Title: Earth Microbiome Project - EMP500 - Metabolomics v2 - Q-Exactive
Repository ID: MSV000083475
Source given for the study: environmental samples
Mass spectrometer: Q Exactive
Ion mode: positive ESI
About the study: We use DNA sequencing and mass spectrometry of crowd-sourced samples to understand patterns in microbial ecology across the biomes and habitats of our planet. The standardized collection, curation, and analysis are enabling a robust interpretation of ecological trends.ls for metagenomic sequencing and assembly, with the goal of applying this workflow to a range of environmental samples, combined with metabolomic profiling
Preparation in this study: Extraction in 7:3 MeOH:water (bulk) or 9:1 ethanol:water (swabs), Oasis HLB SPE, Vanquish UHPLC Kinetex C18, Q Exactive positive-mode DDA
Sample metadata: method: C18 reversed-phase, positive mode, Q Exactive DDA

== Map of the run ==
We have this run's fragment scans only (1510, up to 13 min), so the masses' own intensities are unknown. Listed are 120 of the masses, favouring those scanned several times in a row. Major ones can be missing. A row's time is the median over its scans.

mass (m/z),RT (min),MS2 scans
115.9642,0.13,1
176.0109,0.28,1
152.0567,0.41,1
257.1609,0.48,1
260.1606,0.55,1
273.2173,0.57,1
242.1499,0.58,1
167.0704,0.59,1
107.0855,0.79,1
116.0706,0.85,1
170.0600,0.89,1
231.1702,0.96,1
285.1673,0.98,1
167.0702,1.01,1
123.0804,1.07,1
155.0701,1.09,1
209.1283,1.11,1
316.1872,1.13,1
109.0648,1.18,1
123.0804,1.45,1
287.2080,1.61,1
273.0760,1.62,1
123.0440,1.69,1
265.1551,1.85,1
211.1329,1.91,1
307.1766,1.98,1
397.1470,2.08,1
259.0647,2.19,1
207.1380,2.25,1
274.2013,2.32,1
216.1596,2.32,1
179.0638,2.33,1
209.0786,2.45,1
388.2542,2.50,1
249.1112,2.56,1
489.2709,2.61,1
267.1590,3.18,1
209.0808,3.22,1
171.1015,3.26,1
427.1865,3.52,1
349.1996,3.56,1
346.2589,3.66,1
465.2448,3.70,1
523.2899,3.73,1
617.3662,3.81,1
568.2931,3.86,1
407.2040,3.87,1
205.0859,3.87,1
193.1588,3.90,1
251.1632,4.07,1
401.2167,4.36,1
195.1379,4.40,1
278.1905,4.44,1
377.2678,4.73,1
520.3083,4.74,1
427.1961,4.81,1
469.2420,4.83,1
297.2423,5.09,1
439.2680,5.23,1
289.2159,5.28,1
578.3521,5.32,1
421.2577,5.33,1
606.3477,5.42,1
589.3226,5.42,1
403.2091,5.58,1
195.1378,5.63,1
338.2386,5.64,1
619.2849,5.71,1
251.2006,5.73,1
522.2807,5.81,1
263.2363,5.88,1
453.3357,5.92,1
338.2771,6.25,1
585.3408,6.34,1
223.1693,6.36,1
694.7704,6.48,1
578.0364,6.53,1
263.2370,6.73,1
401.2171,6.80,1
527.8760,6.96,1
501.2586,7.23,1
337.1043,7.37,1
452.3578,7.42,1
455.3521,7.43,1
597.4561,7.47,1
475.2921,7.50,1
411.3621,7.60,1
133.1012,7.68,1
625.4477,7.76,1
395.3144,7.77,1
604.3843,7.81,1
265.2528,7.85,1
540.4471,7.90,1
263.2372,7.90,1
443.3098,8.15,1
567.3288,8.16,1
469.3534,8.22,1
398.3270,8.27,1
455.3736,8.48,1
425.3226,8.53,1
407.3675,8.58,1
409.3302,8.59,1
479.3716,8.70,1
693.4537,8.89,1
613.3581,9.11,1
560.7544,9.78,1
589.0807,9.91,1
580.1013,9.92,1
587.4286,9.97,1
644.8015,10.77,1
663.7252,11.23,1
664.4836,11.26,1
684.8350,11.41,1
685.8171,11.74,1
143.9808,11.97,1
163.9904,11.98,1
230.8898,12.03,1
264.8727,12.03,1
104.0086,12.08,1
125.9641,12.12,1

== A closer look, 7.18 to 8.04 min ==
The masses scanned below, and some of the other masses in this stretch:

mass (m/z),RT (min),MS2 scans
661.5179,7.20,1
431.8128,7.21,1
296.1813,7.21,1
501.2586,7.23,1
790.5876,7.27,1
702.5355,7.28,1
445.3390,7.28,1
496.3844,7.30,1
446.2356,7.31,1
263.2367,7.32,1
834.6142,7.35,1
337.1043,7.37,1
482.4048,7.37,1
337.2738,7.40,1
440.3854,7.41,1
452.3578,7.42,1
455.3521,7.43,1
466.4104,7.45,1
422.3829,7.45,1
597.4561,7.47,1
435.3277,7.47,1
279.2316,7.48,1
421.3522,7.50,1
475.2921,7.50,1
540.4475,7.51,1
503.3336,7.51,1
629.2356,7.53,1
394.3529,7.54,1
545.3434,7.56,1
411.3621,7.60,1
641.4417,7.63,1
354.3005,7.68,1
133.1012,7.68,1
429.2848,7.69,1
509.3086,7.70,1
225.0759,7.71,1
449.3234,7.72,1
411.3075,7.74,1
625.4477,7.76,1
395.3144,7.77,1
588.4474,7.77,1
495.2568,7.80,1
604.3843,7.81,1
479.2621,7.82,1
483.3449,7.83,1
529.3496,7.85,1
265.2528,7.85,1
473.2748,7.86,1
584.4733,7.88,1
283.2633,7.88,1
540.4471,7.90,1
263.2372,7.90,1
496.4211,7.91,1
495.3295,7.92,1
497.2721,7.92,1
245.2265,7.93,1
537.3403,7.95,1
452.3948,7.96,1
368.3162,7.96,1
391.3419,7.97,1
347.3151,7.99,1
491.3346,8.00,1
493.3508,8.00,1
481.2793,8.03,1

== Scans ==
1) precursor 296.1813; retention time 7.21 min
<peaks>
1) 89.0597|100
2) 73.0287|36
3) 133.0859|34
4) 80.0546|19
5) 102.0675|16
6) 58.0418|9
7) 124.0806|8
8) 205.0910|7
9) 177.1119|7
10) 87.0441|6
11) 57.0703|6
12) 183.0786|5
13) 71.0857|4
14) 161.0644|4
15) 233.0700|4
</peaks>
Low-mass fragments fit 133.0859 C6H13O3+, 89.0597 C4H9O2+, 87.0441 C4H7O2+, 73.0287 C3H5O2+, 57.0703 C4H9+. Often a marker: 133.0859 (polyethylene glycol unit), 89.0597 (polyethylene glycol unit); isomers are possible.

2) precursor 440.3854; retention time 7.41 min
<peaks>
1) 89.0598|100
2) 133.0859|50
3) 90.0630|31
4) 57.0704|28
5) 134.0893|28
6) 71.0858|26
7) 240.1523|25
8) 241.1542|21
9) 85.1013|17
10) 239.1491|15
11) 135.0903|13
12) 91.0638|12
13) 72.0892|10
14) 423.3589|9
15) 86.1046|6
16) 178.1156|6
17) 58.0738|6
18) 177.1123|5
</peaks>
Ion formula probably C23H52NO6+. What was isolated is the M+2 isotope of that ion. Estimated probability 0.63.

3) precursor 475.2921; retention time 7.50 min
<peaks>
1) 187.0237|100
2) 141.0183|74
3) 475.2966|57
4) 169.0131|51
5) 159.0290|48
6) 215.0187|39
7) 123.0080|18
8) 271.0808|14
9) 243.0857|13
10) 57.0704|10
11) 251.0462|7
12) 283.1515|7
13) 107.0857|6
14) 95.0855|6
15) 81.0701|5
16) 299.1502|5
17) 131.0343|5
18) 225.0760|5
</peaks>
Low-mass fragments fit 159.0290 C6H7O5+, 141.0183 C6H5O4+, 131.0343 C5H7O4+, 107.0857 C8H11+, 95.0855 C7H11+, 81.0701 C6H9+, 57.0704 C4H9+.

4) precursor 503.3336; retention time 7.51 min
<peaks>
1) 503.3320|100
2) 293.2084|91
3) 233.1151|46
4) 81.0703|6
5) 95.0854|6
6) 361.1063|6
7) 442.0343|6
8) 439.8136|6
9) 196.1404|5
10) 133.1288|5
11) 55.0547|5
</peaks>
Ion formula probably C25H52KO7+. Another ion of the same compound would help confirm this.

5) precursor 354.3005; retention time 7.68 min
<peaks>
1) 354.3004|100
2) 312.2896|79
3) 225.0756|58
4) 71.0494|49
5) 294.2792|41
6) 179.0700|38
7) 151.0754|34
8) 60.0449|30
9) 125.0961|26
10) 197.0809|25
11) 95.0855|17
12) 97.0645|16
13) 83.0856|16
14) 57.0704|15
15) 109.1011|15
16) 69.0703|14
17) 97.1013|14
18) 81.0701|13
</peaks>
Likely formula C21H39NO3 ([M+H]+, ion C21H40NO3+). Estimated probability 0.71.
Annotated peaks:
  354.3004 = C21H40NO3+ (precursor)
  312.2896 = C19H38NO2+ (C2H2O lost)
  294.2792 = C19H36NO+ (C2H4O2 lost)
  151.0754 = C9H11O2+
  125.0961 = C8H13O+
  109.1011 = C8H13+
  97.1013 = C7H13+
  97.0645 = C6H9O+
  95.0855 = C7H11+
  83.0856 = C6H11+
  81.0701 = C6H9+
  71.0494 = C4H7O+
  69.0703 = C5H9+
  60.0449 = C2H6NO+
  57.0704 = C4H9+

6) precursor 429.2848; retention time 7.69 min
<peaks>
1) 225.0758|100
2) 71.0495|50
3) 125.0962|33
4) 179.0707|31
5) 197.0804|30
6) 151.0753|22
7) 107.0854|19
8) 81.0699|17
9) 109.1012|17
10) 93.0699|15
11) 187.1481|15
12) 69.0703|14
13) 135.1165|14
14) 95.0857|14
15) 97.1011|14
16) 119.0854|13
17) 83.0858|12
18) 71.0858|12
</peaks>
Likely formula C23H40O7 ([M+H]+, ion C23H41O7+). This scan alone may not settle the call. Estimated probability 0.83.
Annotated peaks:
  225.0758 = C11H13O5+
  197.0804 = C10H13O4+
  187.1481 = C14H19+
  179.0707 = C10H11O3+
  151.0753 = C9H11O2+
  135.1165 = C10H15+
  125.0962 = C8H13O+
  119.0854 = C9H11+
  109.1012 = C8H13+
  107.0854 = C8H11+
  97.1011 = C7H13+
  95.0857 = C7H11+
  93.0699 = C7H9+
  83.0858 = C6H11+
  81.0699 = C6H9+
  71.0858 = C5H11+
  71.0495 = C4H7O+
  69.0703 = C5H9+

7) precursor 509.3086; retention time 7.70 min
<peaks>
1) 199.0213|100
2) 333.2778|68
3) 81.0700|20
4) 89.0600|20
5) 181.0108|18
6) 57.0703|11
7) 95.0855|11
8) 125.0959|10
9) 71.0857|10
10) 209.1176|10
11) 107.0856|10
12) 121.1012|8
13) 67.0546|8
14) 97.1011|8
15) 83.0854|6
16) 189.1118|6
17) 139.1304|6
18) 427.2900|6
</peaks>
Ion formula probably C26H46NaO8+. Another ion of the same compound would help confirm this. Estimated probability 0.65.
Annotated peaks:
  333.2778 = C22H37O2+
  209.1176 = C12H17O3+
  199.0213 = C6H8NaO6+
  189.1118 = C9H17O4+
  181.0108 = C6H6NaO5+
  125.0959 = C8H13O+
  121.1012 = C9H13+
  107.0856 = C8H11+
  97.1011 = C7H13+
  95.0855 = C7H11+
  89.0600 = C4H9O2+
  83.0854 = C6H11+
  81.0700 = C6H9+
  71.0857 = C5H11+
  67.0546 = C5H7+
  57.0703 = C4H9+

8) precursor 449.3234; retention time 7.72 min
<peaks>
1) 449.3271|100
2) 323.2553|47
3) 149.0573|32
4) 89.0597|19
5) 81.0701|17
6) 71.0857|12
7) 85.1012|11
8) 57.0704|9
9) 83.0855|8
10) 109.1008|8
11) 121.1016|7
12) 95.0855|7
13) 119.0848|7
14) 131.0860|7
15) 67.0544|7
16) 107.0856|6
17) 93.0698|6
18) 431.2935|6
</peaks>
Low-mass fragments fit 131.0860 C10H11+, 121.1016 C9H13+, 109.1008 C8H13+, 107.0856 C8H11+, 95.0855 C7H11+, 93.0698 C7H9+, 89.0597 C4H9O2+, 85.1012 C6H13+, 83.0855 C6H11+, 81.0701 C6H9+, 71.0857 C5H11+, 67.0544 C5H7+, 57.0704 C4H9+. Often a marker: 89.0597 (polyethylene glycol unit); isomers are possible. Tentative formulas, best first: C25H46NaO5+, score 0.11.

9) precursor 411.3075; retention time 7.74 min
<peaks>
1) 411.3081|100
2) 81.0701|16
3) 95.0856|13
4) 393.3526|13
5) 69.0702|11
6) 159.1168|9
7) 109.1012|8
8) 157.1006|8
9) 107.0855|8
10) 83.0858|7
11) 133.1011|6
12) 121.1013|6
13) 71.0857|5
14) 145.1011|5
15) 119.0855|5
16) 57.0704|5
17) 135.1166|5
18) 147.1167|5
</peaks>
Low-mass fragments fit 159.1168 C12H15+, 157.1006 C12H13+, 147.1167 C11H15+, 145.1011 C11H13+, 135.1166 C10H15+, 133.1011 C10H13+, 121.1013 C9H13+, 119.0855 C9H11+, 109.1012 C8H13+, 107.0855 C8H11+, 95.0856 C7H11+, 83.0858 C6H11+, 81.0701 C6H9+, 71.0857 C5H11+, 69.0702 C5H9+, 57.0704 C4H9+.

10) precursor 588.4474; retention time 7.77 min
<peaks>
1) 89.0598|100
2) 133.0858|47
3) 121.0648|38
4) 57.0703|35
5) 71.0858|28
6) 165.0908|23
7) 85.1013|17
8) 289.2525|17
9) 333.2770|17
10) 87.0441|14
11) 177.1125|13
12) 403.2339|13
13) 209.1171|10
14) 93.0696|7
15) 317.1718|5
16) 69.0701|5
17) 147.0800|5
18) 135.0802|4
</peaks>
[M+NH4]+ of C32H58O8; a weak lead is CCCCCCCCCCCCc1ccc(OCCOCCOCCOCCOCCOCCOCCO)cc1 or something close to it. Estimated probability 0.52.
Candidates for C32H58O8 [M+NH4]+, with the chance of each:
  0.09 CCCCCCCCCCCCc1ccc(OCCOCCOCCOCCOCCOCCOCCO)cc1
  0.03 CCCCCCCCCCC(C)c1ccc(OCCOCCOCCOCCOCCOCCOCCO)cc1 (in silico)
  0.88 not listed
Annotated peaks:
  403.2339 = C20H35O8+
  289.2525 = C20H33O+
  209.1171 = C12H17O3+
  165.0908 = C10H13O2+
  147.0800 = C10H11O+
  135.0802 = C9H11O+
  121.0648 = C8H9O+
  93.0696 = C7H9+
  87.0441 = C4H7O2+
  85.1013 = C6H13+
  71.0858 = C5H11+
  69.0701 = C5H9+
  57.0703 = C4H9+

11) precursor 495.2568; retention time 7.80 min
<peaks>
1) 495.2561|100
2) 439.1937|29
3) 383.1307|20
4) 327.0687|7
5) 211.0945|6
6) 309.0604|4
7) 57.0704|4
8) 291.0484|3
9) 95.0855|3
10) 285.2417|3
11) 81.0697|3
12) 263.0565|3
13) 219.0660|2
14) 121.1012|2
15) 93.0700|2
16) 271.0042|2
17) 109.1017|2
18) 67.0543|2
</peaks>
Likely formula C24H40O9 ([M+Na]+, ion C24H40NaO9+). Another ion of the same compound would help confirm this. Estimated probability 0.75.
Annotated peaks:
  495.2561 = C24H40NaO9+ (precursor)
  439.1937 = C20H32NaO9+ (C4H8 lost)
  383.1307 = C16H24NaO9+
  327.0687 = C12H16NaO9+
  285.2417 = C17H33O3+
  219.0660 = C12H11O4+
  211.0945 = C9H16NaO4+
  121.1012 = C9H13+
  109.1017 = C8H13+
  95.0855 = C7H11+
  93.0700 = C7H9+
  81.0697 = C6H9+
  67.0543 = C5H7+
  57.0704 = C4H9+

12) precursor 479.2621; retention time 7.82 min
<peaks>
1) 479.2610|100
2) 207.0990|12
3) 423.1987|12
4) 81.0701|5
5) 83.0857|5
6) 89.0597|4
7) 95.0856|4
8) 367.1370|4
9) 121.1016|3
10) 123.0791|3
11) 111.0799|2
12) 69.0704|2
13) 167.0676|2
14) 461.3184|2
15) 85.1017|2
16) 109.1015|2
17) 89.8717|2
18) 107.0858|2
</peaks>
Ion formula probably C24H40NaO8+. Estimated probability 0.61.
Candidates for C24H40O8 [M+Na]+, with the chance of each:
  0.24 CC(C)COC(=O)C1C(C(=O)OCC(C)C)C(C(=O)OCC(C)C)C1C(=O)OCC(C)C
  0.76 not listed
Annotated peaks:
  479.2610 = C24H40NaO8+ (precursor)
  423.1987 = C20H32NaO8+ (C4H8 lost)
  367.1370 = C16H24NaO8+
  207.0990 = C10H16NaO3+
  167.0676 = C7H12NaO3+
  121.1016 = C9H13+
  111.0799 = C7H11O+
  109.1015 = C8H13+
  107.0858 = C8H11+
  95.0856 = C7H11+
  89.0597 = C4H9O2+
  85.1017 = C6H13+
  83.0857 = C6H11+
  81.0701 = C6H9+
  69.0704 = C5H9+

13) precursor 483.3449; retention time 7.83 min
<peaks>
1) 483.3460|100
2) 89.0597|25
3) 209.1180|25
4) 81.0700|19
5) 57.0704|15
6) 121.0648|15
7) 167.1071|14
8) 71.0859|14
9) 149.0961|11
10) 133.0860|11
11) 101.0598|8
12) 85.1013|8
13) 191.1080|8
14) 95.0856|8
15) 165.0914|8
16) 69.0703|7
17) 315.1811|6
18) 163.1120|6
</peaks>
Ion formula probably C29H48NaO4+. Another ion of the same compound would help confirm this. Estimated probability 0.87.
Annotated peaks:
  483.3460 = C29H48NaO4+ (precursor)
  209.1180 = C12H17O3+
  167.1071 = C10H15O2+
  165.0914 = C10H13O2+
  163.1120 = C11H15O+
  149.0961 = C10H13O+
  121.0648 = C8H9O+
  101.0598 = C5H9O2+
  95.0856 = C7H11+
  85.1013 = C6H13+
  81.0700 = C6H9+
  71.0859 = C5H11+
  69.0703 = C5H9+
  57.0704 = C4H9+

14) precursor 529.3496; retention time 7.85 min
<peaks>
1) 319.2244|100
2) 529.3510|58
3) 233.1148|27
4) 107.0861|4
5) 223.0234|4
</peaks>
Likely formula C30H50O6 ([M+Na]+, ion C30H50NaO6+). Estimated probability 0.83.
Annotated peaks:
  529.3510 = C30H50NaO6+ (precursor)
  319.2244 = C18H32NaO3+
  233.1148 = C12H18NaO3+
  107.0861 = C8H11+

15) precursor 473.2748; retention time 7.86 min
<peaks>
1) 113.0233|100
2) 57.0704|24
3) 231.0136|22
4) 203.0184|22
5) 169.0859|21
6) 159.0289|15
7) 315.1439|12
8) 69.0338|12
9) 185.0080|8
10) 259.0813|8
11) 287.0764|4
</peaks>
Appears at about the same time as scan 11, and together they fit one molecule, C24H40O9, as [M+Na]+ there and [M+H]+ here. So this ion is probably C24H41O9+.
Candidates for C24H40O9 [M+H]+, with the chance of each:
  0.15 tetrabutyl oxolane-2,3,4,5-tetracarboxylate, CCCCOC(=O)C1OC(C(=O)OCCCC)C(C(=O)OCCCC)C1C(=O)OCCCC
  0.13 tetrakis(2-methylpropyl) oxolane-2,3,4,5-tetracarboxylate, CC(C)COC(=O)C1OC(C(=O)OCC(C)C)C(C(=O)OCC(C)C)C1C(=O)OCC(C)C
  0.72 not listed
Annotated peaks:
  315.1439 = C15H23O7+
  287.0764 = C12H15O8+
  259.0813 = C11H15O7+
  231.0136 = C8H7O8+
  203.0184 = C7H7O7+
  185.0080 = C7H5O6+
  169.0859 = C9H13O3+
  159.0289 = C6H7O5+
  113.0233 = C5H5O3+
  69.0338 = C4H5O+
  57.0704 = C4H9+

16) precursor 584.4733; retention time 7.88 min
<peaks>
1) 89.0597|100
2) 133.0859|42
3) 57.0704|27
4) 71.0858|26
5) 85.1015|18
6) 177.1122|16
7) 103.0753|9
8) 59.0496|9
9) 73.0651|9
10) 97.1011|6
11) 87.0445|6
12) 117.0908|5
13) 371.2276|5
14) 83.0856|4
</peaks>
[M+NH4]+ of C30H62O9; a weak lead is CCCCCCCCCCCCCCOCCOCCOCCOCCOCCOCCOCCOCCO or something close to it. Estimated probability 0.60. Likely class: Organooxygen compounds.
Annotated peaks:
  371.2276 = C16H35O9+
  177.1122 = C8H17O4+
  133.0859 = C6H13O3+
  117.0908 = C6H13O2+
  103.0753 = C5H11O2+
  97.1011 = C7H13+
  89.0597 = C4H9O2+
  87.0445 = C4H7O2+
  85.1015 = C6H13+
  83.0856 = C6H11+
  73.0651 = C4H9O+
  71.0858 = C5H11+
  59.0496 = C3H7O+
  57.0704 = C4H9+

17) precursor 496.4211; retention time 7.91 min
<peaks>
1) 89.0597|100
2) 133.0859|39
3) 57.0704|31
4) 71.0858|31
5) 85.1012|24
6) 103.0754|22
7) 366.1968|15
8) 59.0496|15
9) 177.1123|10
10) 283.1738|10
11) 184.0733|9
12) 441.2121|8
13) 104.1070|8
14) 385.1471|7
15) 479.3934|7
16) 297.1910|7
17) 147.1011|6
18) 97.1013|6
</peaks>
[M+NH4]+ of C26H54O7; a weak lead is 3,6,9,12,15,18-Hexaoxadotriacontan-1-ol, CCCCCCCCCCCCCCOCCOCCOCCOCCOCCOCCO or something close to it. Estimated probability 0.55. Likely class: Organooxygen compounds.
Annotated peaks:
  479.3934 = C26H55O7+ (NH3 lost)
  297.1910 = C13H29O7+
  147.1011 = C7H15O3+
  103.0754 = C5H11O2+
  97.1013 = C7H13+
  85.1012 = C6H13+
  71.0858 = C5H11+
  59.0496 = C3H7O+
  57.0704 = C4H9+

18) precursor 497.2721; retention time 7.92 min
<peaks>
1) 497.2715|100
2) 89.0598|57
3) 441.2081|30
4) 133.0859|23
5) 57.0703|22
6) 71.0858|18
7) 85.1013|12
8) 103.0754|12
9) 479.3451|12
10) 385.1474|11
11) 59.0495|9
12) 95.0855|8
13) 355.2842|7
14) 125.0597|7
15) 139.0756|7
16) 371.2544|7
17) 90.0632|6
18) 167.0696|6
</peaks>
Likely formula C24H42O9 ([M+Na]+, ion C24H42NaO9+). This scan alone may not settle the call. Estimated probability 0.86.
Annotated peaks:
  497.2715 = C24H42NaO9+ (precursor)
  441.2081 = C20H34NaO9+ (C4H8 lost)
  385.1474 = C16H26NaO9+
  371.2544 = C22H36NaO3+
  355.2842 = C21H39O4+
  167.0696 = C9H11O3+
  139.0756 = C8H11O2+
  133.0859 = C6H13O3+
  125.0597 = C7H9O2+
  103.0754 = C5H11O2+
  95.0855 = C7H11+
  89.0598 = C4H9O2+
  85.1013 = C6H13+
  71.0858 = C5H11+
  59.0495 = C3H7O+
  57.0703 = C4H9+

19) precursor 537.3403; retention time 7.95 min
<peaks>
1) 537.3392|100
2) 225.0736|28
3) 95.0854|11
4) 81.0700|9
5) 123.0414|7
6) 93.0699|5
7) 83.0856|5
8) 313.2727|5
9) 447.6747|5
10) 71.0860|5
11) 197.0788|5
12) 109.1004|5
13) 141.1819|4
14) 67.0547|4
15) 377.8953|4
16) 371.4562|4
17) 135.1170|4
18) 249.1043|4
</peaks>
Low-mass fragments fit 135.1170 C10H15+, 95.0854 C7H11+, 93.0699 C7H9+, 83.0856 C6H11+, 81.0700 C6H9+, 71.0860 C5H11+, 67.0547 C5H7+. Tentative formulas, best first: C28H50NaO8+, score 0.21.

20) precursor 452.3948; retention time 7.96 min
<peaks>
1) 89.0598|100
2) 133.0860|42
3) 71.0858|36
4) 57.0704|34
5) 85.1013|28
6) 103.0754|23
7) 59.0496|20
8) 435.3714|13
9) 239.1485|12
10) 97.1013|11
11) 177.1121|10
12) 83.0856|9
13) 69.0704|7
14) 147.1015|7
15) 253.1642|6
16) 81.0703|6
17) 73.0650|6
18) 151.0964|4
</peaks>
[M+NH4]+ of C24H50O6; a weak lead is CCCCCCCCCCCCCCOCCOCCOCCOCCOCCO or something close to it. Estimated probability 0.53. Likely class: Organooxygen compounds.
Annotated peaks:
  253.1642 = C11H25O6+
  239.1485 = C10H23O6+
  151.0964 = C6H15O4+
  147.1015 = C7H15O3+
  103.0754 = C5H11O2+
  97.1013 = C7H13+
  85.1013 = C6H13+
  83.0856 = C6H11+
  81.0703 = C6H9+
  73.0650 = C4H9O+
  71.0858 = C5H11+
  69.0704 = C5H9+
  59.0496 = C3H7O+
  57.0704 = C4H9+

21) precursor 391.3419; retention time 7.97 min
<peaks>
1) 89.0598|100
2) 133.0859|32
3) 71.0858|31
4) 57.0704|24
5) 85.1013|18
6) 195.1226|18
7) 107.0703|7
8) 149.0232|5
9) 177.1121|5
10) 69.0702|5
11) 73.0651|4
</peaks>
[M+H]+ of C22H46O5; a weak lead is 2-[2-[2-(2-tetradecoxyethoxy)ethoxy]ethoxy]ethanol, CCCCCCCCCCCCCCOCCOCCOCCOCCO or something close to it. Estimated probability 0.65.
Annotated peaks:
  195.1226 = C8H19O5+
  107.0703 = C4H11O3+
  85.1013 = C6H13+
  73.0651 = C4H9O+
  71.0858 = C5H11+
  69.0702 = C5H9+
  57.0704 = C4H9+

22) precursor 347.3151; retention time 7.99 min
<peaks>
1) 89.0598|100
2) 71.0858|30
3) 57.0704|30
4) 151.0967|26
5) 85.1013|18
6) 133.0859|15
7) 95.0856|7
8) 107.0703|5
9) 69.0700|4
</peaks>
[M+H]+ of C20H42O4; probably 2-[2-(2-tetradecoxyethoxy)ethoxy]ethanol, CCCCCCCCCCCCCCOCCOCCOCCO or a near isomer. Estimated probability 0.71.
Annotated peaks:
  151.0967 = C6H15O4+
  107.0703 = C4H11O3+
  95.0856 = C7H11+
  85.1013 = C6H13+
  71.0858 = C5H11+
  69.0700 = C5H9+
  57.0704 = C4H9+

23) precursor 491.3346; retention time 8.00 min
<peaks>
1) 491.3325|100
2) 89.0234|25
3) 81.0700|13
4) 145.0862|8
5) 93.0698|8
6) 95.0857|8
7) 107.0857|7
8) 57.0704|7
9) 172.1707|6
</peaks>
Low-mass fragments fit 145.0862 C7H13O3+, 107.0857 C8H11+, 95.0857 C7H11+, 93.0698 C7H9+, 89.0234 C3H5O3+, 81.0700 C6H9+, 57.0704 C4H9+. Tentative formulas, best first: C27H48NaO6+, score 0.27.

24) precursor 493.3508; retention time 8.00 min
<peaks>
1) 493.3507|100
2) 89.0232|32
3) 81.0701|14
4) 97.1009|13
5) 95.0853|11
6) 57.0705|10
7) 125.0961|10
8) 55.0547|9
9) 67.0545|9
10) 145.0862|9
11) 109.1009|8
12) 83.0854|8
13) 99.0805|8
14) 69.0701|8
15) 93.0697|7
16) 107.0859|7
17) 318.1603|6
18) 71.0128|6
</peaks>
Ion formula probably C29H49O6+. This scan alone may not settle the call. Estimated probability 0.88.
Annotated peaks:
  493.3507 = C29H49O6+ (precursor)
  145.0862 = C7H13O3+
  125.0961 = C8H13O+
  109.1009 = C8H13+
  107.0859 = C8H11+
  99.0805 = C6H11O+
  97.1009 = C7H13+
  95.0853 = C7H11+
  93.0697 = C7H9+
  89.0232 = C3H5O3+
  83.0854 = C6H11+
  81.0701 = C6H9+
  71.0128 = C3H3O2+
  69.0701 = C5H9+
  67.0545 = C5H7+
  57.0705 = C4H9+
  55.0547 = C4H7+

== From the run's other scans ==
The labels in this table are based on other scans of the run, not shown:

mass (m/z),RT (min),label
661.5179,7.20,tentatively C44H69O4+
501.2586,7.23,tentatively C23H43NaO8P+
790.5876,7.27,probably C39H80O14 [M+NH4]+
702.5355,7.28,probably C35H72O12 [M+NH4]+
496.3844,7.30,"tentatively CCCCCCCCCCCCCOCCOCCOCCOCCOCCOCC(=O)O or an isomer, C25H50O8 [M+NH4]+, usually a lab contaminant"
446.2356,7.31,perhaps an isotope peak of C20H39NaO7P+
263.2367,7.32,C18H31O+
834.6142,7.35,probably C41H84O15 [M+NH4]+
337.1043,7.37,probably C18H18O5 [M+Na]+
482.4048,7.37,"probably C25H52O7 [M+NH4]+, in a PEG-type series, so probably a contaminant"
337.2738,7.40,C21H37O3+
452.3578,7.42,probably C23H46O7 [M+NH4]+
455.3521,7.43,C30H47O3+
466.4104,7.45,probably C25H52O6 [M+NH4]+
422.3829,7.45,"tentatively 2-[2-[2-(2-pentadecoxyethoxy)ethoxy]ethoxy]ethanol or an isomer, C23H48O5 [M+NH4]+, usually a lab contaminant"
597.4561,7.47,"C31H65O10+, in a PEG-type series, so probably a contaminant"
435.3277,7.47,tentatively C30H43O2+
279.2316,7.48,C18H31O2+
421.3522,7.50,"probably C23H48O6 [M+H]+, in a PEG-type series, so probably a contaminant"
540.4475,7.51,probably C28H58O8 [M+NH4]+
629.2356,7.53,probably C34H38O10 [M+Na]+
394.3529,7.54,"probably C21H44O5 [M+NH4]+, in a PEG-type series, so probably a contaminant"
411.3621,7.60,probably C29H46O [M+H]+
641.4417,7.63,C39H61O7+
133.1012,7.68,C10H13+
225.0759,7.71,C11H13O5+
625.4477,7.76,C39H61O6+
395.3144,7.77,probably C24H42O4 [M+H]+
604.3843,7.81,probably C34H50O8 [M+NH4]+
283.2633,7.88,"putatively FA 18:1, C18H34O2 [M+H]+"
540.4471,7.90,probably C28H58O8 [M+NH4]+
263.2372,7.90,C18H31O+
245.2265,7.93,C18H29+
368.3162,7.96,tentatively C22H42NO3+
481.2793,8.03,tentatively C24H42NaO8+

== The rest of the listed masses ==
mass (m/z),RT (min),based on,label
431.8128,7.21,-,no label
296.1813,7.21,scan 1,no label
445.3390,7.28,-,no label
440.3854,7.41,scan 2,perhaps an isotope peak of C23H52NO6+
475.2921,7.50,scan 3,no label
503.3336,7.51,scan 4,tentatively C25H52KO7+
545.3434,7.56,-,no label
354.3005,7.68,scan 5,probably C21H39NO3 [M+H]+
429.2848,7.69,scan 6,probably C23H40O7 [M+H]+
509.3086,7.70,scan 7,tentatively C26H46NaO8+
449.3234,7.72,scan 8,no label
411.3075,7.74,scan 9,no label
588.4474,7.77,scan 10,"tentatively CCCCCCCCCCCCc1ccc(OCCOCCOCCOCCOCCOCCOCCO)cc1 or an isomer, C32H58O8 [M+NH4]+, usually a lab contaminant"
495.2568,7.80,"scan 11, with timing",probably [M+Na]+ of the molecule that gives 473.2748 (C24H40O9)
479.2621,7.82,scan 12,tentatively C24H40NaO8+
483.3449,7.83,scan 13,tentatively C29H48NaO4+
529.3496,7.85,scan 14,probably C30H50O6 [M+Na]+
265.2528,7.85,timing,probably [M+H-H2O]+ of the molecule that gives 283.2633 (putatively FA 18:1)
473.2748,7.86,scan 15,probably C24H40O9 [M+H]+
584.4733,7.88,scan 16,"tentatively CCCCCCCCCCCCCCOCCOCCOCCOCCOCCOCCOCCOCCO or an isomer, C30H62O9 [M+NH4]+, usually a lab contaminant"
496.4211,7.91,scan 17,"tentatively 3,6,9,12,15,18-Hexaoxadotriacontan-1-ol or an isomer, C26H54O7 [M+NH4]+, usually a lab contaminant"
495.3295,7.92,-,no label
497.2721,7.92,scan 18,probably C24H42O9 [M+Na]+
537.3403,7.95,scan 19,no label
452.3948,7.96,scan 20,"tentatively CCCCCCCCCCCCCCOCCOCCOCCOCCOCCO or an isomer, C24H50O6 [M+NH4]+, usually a lab contaminant"
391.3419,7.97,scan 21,"tentatively 2-[2-[2-(2-tetradecoxyethoxy)ethoxy]ethoxy]ethanol or an isomer, C22H46O5 [M+H]+, usually a lab contaminant"
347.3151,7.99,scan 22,"likely 2-[2-(2-tetradecoxyethoxy)ethoxy]ethanol or an isomer, C20H42O4 [M+H]+, usually a lab contaminant"
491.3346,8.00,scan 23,no label
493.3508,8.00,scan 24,tentatively C29H49O6+

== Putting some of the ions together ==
- At 7.86 min, 2 masses probably come from one molecule, C24H40O9: 473.2748 [M+H]+ and 495.2568 [M+Na]+.
- At 7.88 min, 2 masses probably come from one molecule, putatively FA 18:1 (C18H34O2): 283.2633 [M+H]+ and 265.2528 [M+H-H2O]+.